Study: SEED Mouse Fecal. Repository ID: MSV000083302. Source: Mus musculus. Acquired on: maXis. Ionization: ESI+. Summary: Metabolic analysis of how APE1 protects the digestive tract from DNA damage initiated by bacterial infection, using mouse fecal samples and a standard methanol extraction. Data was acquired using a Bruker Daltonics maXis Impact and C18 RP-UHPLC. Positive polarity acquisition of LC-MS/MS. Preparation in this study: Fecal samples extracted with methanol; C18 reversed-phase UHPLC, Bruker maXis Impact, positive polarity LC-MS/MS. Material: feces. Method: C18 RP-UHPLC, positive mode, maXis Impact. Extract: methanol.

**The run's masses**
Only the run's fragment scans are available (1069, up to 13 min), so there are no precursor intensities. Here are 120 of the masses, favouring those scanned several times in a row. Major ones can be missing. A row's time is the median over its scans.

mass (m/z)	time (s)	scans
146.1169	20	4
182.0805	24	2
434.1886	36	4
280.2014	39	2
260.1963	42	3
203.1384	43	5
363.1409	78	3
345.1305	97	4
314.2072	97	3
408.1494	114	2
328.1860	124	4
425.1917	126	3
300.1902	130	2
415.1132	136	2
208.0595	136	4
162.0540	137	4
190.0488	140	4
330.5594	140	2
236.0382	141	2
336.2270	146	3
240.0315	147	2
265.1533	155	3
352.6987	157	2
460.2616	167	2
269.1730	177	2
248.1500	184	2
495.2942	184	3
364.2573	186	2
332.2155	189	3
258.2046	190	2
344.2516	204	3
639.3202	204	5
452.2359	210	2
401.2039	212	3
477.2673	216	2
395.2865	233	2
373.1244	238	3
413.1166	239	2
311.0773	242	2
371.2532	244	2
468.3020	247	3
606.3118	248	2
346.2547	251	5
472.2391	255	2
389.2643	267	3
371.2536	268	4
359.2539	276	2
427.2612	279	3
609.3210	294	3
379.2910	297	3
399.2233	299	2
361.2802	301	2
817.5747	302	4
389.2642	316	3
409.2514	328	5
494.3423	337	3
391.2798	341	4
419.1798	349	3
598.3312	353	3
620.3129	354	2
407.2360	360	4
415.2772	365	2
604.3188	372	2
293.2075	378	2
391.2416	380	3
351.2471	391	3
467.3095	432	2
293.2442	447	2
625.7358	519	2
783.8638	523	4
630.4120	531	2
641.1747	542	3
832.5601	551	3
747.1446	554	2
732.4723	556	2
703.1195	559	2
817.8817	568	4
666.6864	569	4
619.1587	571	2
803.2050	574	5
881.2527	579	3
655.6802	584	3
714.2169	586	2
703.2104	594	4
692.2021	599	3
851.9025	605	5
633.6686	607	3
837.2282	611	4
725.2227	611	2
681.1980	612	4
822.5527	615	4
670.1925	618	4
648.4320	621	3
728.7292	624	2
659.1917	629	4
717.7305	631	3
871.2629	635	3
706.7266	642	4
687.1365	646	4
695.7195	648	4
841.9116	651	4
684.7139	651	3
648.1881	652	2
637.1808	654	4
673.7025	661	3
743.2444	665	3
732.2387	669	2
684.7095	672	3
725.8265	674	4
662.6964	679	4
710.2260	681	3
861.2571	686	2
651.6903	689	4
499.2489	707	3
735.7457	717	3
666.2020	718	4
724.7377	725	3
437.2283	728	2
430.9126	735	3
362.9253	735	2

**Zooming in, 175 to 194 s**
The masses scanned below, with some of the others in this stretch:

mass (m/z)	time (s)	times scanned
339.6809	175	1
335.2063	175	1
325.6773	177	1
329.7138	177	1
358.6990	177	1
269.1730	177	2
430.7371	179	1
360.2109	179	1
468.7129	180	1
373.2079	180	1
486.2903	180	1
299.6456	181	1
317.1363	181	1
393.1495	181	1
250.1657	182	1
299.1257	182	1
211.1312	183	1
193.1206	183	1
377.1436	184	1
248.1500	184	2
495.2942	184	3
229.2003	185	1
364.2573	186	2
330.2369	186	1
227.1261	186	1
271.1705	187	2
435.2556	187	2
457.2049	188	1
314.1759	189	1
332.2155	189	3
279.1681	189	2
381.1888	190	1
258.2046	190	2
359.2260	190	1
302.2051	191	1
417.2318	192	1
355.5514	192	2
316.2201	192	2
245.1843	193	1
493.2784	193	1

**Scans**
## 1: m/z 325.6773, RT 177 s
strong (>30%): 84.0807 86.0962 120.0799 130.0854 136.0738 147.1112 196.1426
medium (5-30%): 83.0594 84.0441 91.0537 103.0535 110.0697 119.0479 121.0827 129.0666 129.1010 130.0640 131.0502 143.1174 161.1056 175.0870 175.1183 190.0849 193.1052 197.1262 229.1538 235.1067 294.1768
Low-mass fragments fit 86.0962 C5H12N+, 84.0807 C5H10N+. Commonly read as 86.0962 (leucine or isoleucine immonium), 84.0807 (lysine or pipecolate immonium), though other structures fit. Formula: undetermined. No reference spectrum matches.

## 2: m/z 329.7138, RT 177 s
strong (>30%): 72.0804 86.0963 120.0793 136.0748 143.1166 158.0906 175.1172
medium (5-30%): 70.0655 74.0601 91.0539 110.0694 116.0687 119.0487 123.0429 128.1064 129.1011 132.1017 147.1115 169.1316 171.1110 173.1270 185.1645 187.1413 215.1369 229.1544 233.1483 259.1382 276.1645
Low-mass fragments fit 116.0687 C5H10NO2+, 86.0963 C5H12N+, 74.0601 C3H8NO+, 72.0804 C4H10N+, 70.0655 C4H8N+. Commonly read as 86.0963 (leucine or isoleucine immonium), 70.0655 (proline immonium), though other structures fit. Formula: undetermined. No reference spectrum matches.

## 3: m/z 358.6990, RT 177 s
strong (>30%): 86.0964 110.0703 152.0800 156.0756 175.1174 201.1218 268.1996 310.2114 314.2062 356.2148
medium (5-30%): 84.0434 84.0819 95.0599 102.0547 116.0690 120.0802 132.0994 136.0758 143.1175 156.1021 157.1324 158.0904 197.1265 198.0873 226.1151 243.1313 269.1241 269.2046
Low-mass fragments fit 116.0690 C5H10NO2+, 102.0547 C4H8NO2+, 86.0964 C5H12N+, 84.0819 C5H10N+. Commonly read as 86.0964 (leucine or isoleucine immonium), 84.0819 (lysine or pipecolate immonium), though other structures fit. Formula: undetermined. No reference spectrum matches.

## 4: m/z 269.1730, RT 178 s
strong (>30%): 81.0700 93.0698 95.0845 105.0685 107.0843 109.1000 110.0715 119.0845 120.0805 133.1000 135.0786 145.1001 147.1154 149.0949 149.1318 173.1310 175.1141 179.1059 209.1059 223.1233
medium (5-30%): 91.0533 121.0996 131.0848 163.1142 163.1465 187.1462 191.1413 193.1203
Low-mass fragments fit 149.1318 C11H17+, 120.0805 C8H10N+, 93.0698 C7H9+, 81.0700 C6H9+. Commonly read as 120.0805 (phenylalanine immonium), though other structures fit. Formula: undetermined. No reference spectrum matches.

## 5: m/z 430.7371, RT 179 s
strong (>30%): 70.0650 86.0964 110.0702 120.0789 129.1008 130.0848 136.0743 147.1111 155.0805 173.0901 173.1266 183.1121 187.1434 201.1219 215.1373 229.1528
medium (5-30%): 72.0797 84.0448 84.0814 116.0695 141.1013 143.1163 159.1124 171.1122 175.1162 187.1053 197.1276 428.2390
Low-mass fragments fit 116.0695 C5H10NO2+, 86.0964 C5H12N+, 84.0814 C5H10N+, 84.0448 C4H6NO+, 72.0797 C4H10N+, 70.0650 C4H8N+. Commonly read as 86.0964 (leucine or isoleucine immonium), 84.0814 (lysine or pipecolate immonium), 84.0448 (glutamate or glutamine fragment), though other structures fit. Formula: undetermined. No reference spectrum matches.

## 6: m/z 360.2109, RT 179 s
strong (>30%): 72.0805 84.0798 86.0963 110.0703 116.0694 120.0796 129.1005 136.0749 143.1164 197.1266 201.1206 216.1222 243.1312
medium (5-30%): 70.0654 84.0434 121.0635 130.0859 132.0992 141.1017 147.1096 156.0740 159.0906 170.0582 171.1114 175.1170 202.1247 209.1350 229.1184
Ion C16H30N3O6+, likely [M+H]+ of C16H29N3O6; structure open. A better scan would help confirm this. Estimated probability 0.90.
Ranked candidates for C16H29N3O6 [M+H]+:
  Val-Glu-Leu, CC(C)CC(NC(=O)C(CCC(=O)O)NC(=O)C(N)C(C)C)C(=O)O 11%
  Val-Glu-Ile, CCC(C)C(NC(=O)C(CCC(=O)O)NC(=O)C(N)C(C)C)C(=O)O 4%
  Glu-Val-Leu, CC(C)CC(NC(=O)C(NC(=O)C(N)CCC(=O)O)C(C)C)C(=O)O 4%
  something else 81%
Peak assignments:
  243.1312 C11H19N2O4+ loss of C5H11NO2
  216.1222 C10H18NO4+ loss of C6H12N2O2
  201.1206 C9H17N2O3+ loss of C7H13NO3
  197.1266 C10H17N2O2+ loss of C6H13NO4
  171.1114 C8H15N2O2+ loss of C8H15NO4
  170.0582 C11H8NO+
  159.0906 C10H11N2+
  156.0740 C6H10N3O2+
  143.1164 C7H15N2O+
  141.1017 C7H13N2O+
  136.0749 C8H10NO+
  130.0859 C6H12NO2+
  129.1005 C6H13N2O+
  121.0635 C8H9O+
  120.0796 C8H10N+
  116.0694 C5H10NO2+
  110.0703 C5H8N3+
  86.0963 C5H12N+
  84.0798 C5H10N+
  84.0434 C4H6NO+
  72.0805 C4H10N+
  70.0654 C4H8N+

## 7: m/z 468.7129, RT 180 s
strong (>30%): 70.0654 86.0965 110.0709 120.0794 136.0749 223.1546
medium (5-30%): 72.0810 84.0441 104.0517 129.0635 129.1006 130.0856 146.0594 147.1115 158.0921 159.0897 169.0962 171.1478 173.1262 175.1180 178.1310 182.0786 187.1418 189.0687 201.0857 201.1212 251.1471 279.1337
Low-mass fragments fit 86.0965 C5H12N+, 72.0810 C4H10N+, 70.0654 C4H8N+. Commonly read as 86.0965 (leucine or isoleucine immonium), 70.0654 (proline immonium), though other structures fit. Formula: undetermined. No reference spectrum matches.

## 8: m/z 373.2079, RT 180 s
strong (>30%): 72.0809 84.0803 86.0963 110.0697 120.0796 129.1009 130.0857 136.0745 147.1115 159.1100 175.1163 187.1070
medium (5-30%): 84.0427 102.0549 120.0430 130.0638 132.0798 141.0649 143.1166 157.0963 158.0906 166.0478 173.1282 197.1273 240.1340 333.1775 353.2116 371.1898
Low-mass fragments fit 102.0549 C4H8NO2+, 86.0963 C5H12N+, 84.0803 C5H10N+, 72.0809 C4H10N+. Commonly read as 86.0963 (leucine or isoleucine immonium), 84.0803 (lysine or pipecolate immonium), though other structures fit. Formula: undetermined. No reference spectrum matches.

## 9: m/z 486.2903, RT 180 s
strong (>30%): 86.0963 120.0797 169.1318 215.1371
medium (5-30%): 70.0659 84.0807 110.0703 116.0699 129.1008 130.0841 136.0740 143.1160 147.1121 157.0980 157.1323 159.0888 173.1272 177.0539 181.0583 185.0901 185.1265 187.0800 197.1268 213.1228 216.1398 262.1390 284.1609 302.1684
Ion C22H40N5O7+, likely [M+H]+ of C22H39N5O7; structure open. A better scan would help confirm this. Estimated probability 0.83.
Peak assignments:
  284.1609 C13H22N3O4+
  262.1390 C10H20N3O5+
  215.1371 C10H19N2O3+
  213.1228 C10H17N2O3+
  197.1268 C10H17N2O2+
  187.0800 C6H11N4O3+
  185.1265 C9H17N2O2+
  185.0901 C8H13N2O3+
  177.0539 C10H9O3+
  173.1272 C8H17N2O2+
  169.1318 C9H17N2O+
  157.1323 C8H17N2O+
  147.1121 C6H15N2O2+
  143.1160 C7H15N2O+
  136.0740 C8H10NO+
  129.1008 C6H13N2O+
  120.0797 C8H10N+
  116.0699 C5H10NO2+
  110.0703 C5H8N3+
  86.0963 C5H12N+
  84.0807 C5H10N+
  70.0659 C4H8N+

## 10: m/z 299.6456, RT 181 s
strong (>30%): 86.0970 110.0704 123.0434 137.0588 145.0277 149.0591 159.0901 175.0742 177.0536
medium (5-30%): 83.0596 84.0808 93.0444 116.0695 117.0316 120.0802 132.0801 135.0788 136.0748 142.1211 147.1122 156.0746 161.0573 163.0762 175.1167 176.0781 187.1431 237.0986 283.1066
Low-mass fragments fit 86.0970 C5H12N+, 84.0808 C5H10N+. Commonly read as 86.0970 (leucine or isoleucine immonium), 84.0808 (lysine or pipecolate immonium), though other structures fit. Formula: undetermined. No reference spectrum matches.

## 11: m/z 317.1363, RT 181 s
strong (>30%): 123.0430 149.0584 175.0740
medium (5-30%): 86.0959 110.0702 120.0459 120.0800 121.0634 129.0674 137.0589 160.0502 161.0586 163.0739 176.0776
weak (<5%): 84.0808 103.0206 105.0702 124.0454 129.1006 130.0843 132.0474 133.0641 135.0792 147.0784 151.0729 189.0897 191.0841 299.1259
Ion formula C18H21O5+; adduct and structure open. Estimated probability 0.98.
Peak assignments:
  191.0841 C15H11+
  189.0897 C12H13O2+ loss of C6H8O3
  175.0740 C11H11O2+ loss of C7H10O3
  163.0739 C10H11O2+ loss of C8H10O3
  161.0586 C10H9O2+ loss of C8H12O3
  149.0584 C9H9O2+ loss of C9H12O3
  137.0589 C8H9O2+ loss of C10H12O3
  133.0641 C9H9O+ loss of C9H12O4
  129.0674 C10H9+ loss of C8H12O5
  123.0430 C7H7O2+ loss of C11H14O3
  121.0634 C8H9O+ loss of C10H12O4

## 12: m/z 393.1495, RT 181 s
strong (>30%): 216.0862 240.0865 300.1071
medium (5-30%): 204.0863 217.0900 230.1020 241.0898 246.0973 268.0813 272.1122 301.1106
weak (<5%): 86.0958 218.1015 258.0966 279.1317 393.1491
[M+H]+ of C16H20N6O6; best candidate, uncertain: COC(=O)NC(C(=O)OC)C(O)Cc1c(C)nc2n(C)c3nc[nH]c3c(=O)n12. Estimated probability 0.66. Likely class: Carboxylic acids and derivatives.
Ranked candidates for C16H20N6O6 [M+H]+:
  COC(=O)NC(C(=O)OC)C(O)Cc1c(C)nc2n(C)c3nc[nH]c3c(=O)n12 66%
  COC(=O)NC(CC(O)c1c(C)nc2n(C)c3nc[nH]c3c(=O)n12)C(=O)OC (in silico) 3%
  something else 31%
Peak assignments:
  393.1491 C16H21N6O6+ precursor
  300.1071 C14H14N5O3+ loss of C2H7NO3

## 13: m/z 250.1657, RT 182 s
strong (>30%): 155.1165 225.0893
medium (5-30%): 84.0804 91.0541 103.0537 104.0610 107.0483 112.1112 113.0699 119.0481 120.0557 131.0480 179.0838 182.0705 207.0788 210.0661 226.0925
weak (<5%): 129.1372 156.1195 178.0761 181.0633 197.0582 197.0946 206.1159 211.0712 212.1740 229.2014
Low-mass fragments fit 112.1112 C7H14N+, 84.0804 C5H10N+. Formula: undetermined. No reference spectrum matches.

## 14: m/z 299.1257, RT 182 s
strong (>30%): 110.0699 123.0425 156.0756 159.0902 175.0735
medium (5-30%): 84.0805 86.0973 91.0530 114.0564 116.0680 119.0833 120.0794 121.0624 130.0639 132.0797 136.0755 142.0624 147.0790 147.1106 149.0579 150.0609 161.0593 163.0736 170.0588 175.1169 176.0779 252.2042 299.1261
Low-mass fragments fit 147.1106 C6H15N2O2+, 86.0973 C5H12N+, 84.0805 C5H10N+. Commonly read as 86.0973 (leucine or isoleucine immonium), 84.0805 (lysine or pipecolate immonium), though other structures fit. Tentative formulas, best first: C14H15N6O2+ 0.13. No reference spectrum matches.

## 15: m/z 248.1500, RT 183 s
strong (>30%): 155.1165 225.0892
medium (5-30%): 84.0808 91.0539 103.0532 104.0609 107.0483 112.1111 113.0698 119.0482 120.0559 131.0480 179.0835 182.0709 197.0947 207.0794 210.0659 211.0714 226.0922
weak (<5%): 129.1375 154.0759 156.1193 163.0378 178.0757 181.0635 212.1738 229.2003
Low-mass fragments fit 112.1111 C7H14N+, 84.0808 C5H10N+. Formula: undetermined. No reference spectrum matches.

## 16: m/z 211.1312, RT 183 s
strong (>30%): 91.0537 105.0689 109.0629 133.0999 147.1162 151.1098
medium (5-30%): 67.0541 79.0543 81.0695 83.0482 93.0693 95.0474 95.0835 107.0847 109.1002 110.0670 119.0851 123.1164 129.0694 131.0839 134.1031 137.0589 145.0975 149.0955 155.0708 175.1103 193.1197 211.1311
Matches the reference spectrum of Jasmonic acid. Formula C12H18O3, ion [M+H]+, structure CCC=CCC1C(=O)CCC1CC(=O)O.
Peak assignments:
  211.1311 C12H19O3+ precursor
  193.1197 C12H17O2+ loss of H2O
  175.1103 C12H15O+ loss of 2 H2O
  155.0708 C8H11O3+ from *CC1C(=O)CCC1CC(=O)O
  151.1098 C10H15O+ from *C1CCC(=O)C1CC=CCC
  149.0955 C10H13O+ loss of C2H6O2
  147.1162 C11H15+ loss of CH2O2 + H2O
  137.0589 C8H9O2+ loss of C4H10O
  133.0999 C10H13+ loss of C2H6O3
  131.0839 C10H11+
  123.1164 C9H15+ loss of C3H4O3
  119.0851 C9H11+ loss of C3H8O3
  109.1002 C8H13+ loss of C4H6O3
  109.0629 C7H9O+ loss of C5H10O2
  107.0847 C8H11+ loss of C4H8O3
  105.0689 C8H9+ loss of C4H10O3
  95.0835 C7H11+ loss of C5H8O3
  95.0474 C6H7O+ loss of C6H12O2
  93.0693 C7H9+ loss of C5H10O3
  91.0537 C7H7+ loss of C5H12O3
  83.0482 C5H7O+ loss of C7H12O2
  81.0695 C6H9+ loss of C6H10O3
  79.0543 C6H7+ loss of C6H12O3
  67.0541 C5H7+ loss of C7H12O3

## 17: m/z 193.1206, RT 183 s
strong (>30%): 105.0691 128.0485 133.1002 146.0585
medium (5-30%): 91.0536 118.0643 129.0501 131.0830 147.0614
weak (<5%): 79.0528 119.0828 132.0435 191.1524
Comes out with scan 16, and together they fit one molecule, C12H18O3, as [M+H]+ there and [M+H-H2O]+ here. That would make the ion C12H17O2+.

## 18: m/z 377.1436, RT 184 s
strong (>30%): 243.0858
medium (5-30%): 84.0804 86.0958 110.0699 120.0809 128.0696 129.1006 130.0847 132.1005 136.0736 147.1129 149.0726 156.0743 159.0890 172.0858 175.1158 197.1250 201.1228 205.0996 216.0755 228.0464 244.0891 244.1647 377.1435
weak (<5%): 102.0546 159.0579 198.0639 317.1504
[M+H]+ of C17H20N4O6; best candidate, uncertain: Riboflavin, Cc1cc2nc3c(=O)[nH]c(=O)nc-3n(CC(O)C(O)C(O)CO)c2cc1C. Estimated probability 0.58.
Ranked candidates for C17H20N4O6 [M+H]+:
  Riboflavin, Cc1cc2nc3c(=O)[nH]c(=O)nc-3n(CC(O)C(O)C(O)CO)c2cc1C 58%
  Cc1ccc2c(nc3c(=O)[nH]c(=O)nc-3n2CC(O)C(O)C(O)CO)c1C 7%
  Cc1cc2nc3[nH]c(=O)n(CC(O)C(O)C(O)CO)c(=O)c3nc2cc1C 3%
  something else 32%
Peak assignments:
  377.1435 C17H21N4O6+ precursor
  216.0755 C11H10N3O2+ loss of C6H11NO4
  201.1228 C9H17N2O3+ loss of C8H4N2O3
  198.0639 C11H8N3O+ loss of C6H13NO5
  172.0858 C10H10N3+
  159.0890 C10H11N2+
  156.0743 C6H10N3O2+
  147.1129 C6H15N2O2+
  132.1005 C6H14NO2+
  130.0847 C6H12NO2+
  129.1006 C6H13N2O+
  128.0696 C6H10NO2+
  120.0809 C8H10N+
  110.0699 C5H8N3+
  102.0546 C4H8NO2+
  86.0958 C5H12N+
  84.0804 C5H10N+

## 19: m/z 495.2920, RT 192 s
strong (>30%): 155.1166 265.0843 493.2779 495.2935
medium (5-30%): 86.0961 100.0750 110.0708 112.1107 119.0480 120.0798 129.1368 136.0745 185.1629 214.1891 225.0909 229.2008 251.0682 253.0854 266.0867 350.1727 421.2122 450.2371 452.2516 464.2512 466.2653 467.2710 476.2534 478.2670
Ion formula probably C28H39N4O4+. A better scan would help confirm this. Estimated probability 0.69.
Ranked candidates for C28H38N4O4 [M+H]+:
  O=C1CC2NCCCNCCCCN(CCCN1)C(=O)CCc1ccc(O)c(c1)Oc1ccc2cc1 (in silico) 11%
  something else 89%
Peak assignments:
  495.2935 C28H39N4O4+ precursor
  478.2670 C28H36N3O4+ loss of NH3
  466.2653 C27H36N3O4+ loss of CH3N
  464.2512 C27H34N3O4+ loss of CH5N
  452.2516 C26H34N3O4+ loss of C2H5N
  450.2371 C26H32N3O4+ loss of C2H7N
  421.2122 C25H29N2O4+ loss of C3H10N2
  350.1727 C22H24NO3+ loss of C6H15N3O
  265.0843 C17H13O3+
  253.0854 C16H13O3+
  251.0682 C16H11O3+
  229.2008 C11H25N4O+
  225.0909 C15H13O2+
  214.1891 C11H24N3O+
  185.1629 C10H21N2O+
  155.1166 C8H15N2O+
  136.0745 C8H10NO+
  129.1368 C7H17N2+
  120.0798 C8H10N+
  119.0480 C8H7O+
  112.1107 C7H14N+
  110.0708 C5H8N3+
  100.0750 C5H10NO+
  86.0961 C5H12N+

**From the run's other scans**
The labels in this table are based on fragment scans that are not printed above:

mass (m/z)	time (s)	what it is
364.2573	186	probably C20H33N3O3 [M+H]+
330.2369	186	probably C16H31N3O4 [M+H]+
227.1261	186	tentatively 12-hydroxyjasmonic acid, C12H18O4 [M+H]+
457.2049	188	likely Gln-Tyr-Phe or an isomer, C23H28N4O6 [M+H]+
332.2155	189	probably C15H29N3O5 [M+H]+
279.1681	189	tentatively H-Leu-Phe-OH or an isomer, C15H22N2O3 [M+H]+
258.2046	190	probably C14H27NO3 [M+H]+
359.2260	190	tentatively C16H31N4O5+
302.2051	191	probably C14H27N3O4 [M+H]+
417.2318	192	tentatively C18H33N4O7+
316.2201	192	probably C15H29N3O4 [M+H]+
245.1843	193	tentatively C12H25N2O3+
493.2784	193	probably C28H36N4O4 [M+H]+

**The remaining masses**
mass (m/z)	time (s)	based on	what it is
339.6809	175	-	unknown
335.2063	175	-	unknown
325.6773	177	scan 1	unknown
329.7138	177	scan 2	unknown
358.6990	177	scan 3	unknown
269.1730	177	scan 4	unknown
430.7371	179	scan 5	unknown
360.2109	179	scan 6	probably C16H29N3O6 [M+H]+
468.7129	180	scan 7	unknown
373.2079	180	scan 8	unknown
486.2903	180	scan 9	probably C22H39N5O7 [M+H]+
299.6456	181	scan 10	unknown
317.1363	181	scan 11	C18H21O5+
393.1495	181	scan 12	tentatively COC(=O)NC(C(=O)OC)C(O)Cc1c(C)nc2n(C)c3nc[nH]c3c(=O)n12, C16H20N6O6 [M+H]+
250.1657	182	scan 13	unknown
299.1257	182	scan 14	unknown
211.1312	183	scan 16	putatively Jasmonic acid, C12H18O3 [M+H]+
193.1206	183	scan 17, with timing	probably [M+H-H2O]+ of the molecule that gives 211.1312 (putatively Jasmonic acid)
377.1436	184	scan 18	tentatively Riboflavin, C17H20N4O6 [M+H]+
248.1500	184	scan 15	unknown
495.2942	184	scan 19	tentatively C28H39N4O4+
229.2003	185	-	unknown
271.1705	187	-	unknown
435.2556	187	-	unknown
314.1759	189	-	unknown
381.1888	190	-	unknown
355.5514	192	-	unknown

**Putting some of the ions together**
- At 183 s, 2 masses probably come from one molecule, putatively Jasmonic acid (C12H18O3): 211.1312 [M+H]+ and 193.1206 [M+H-H2O]+.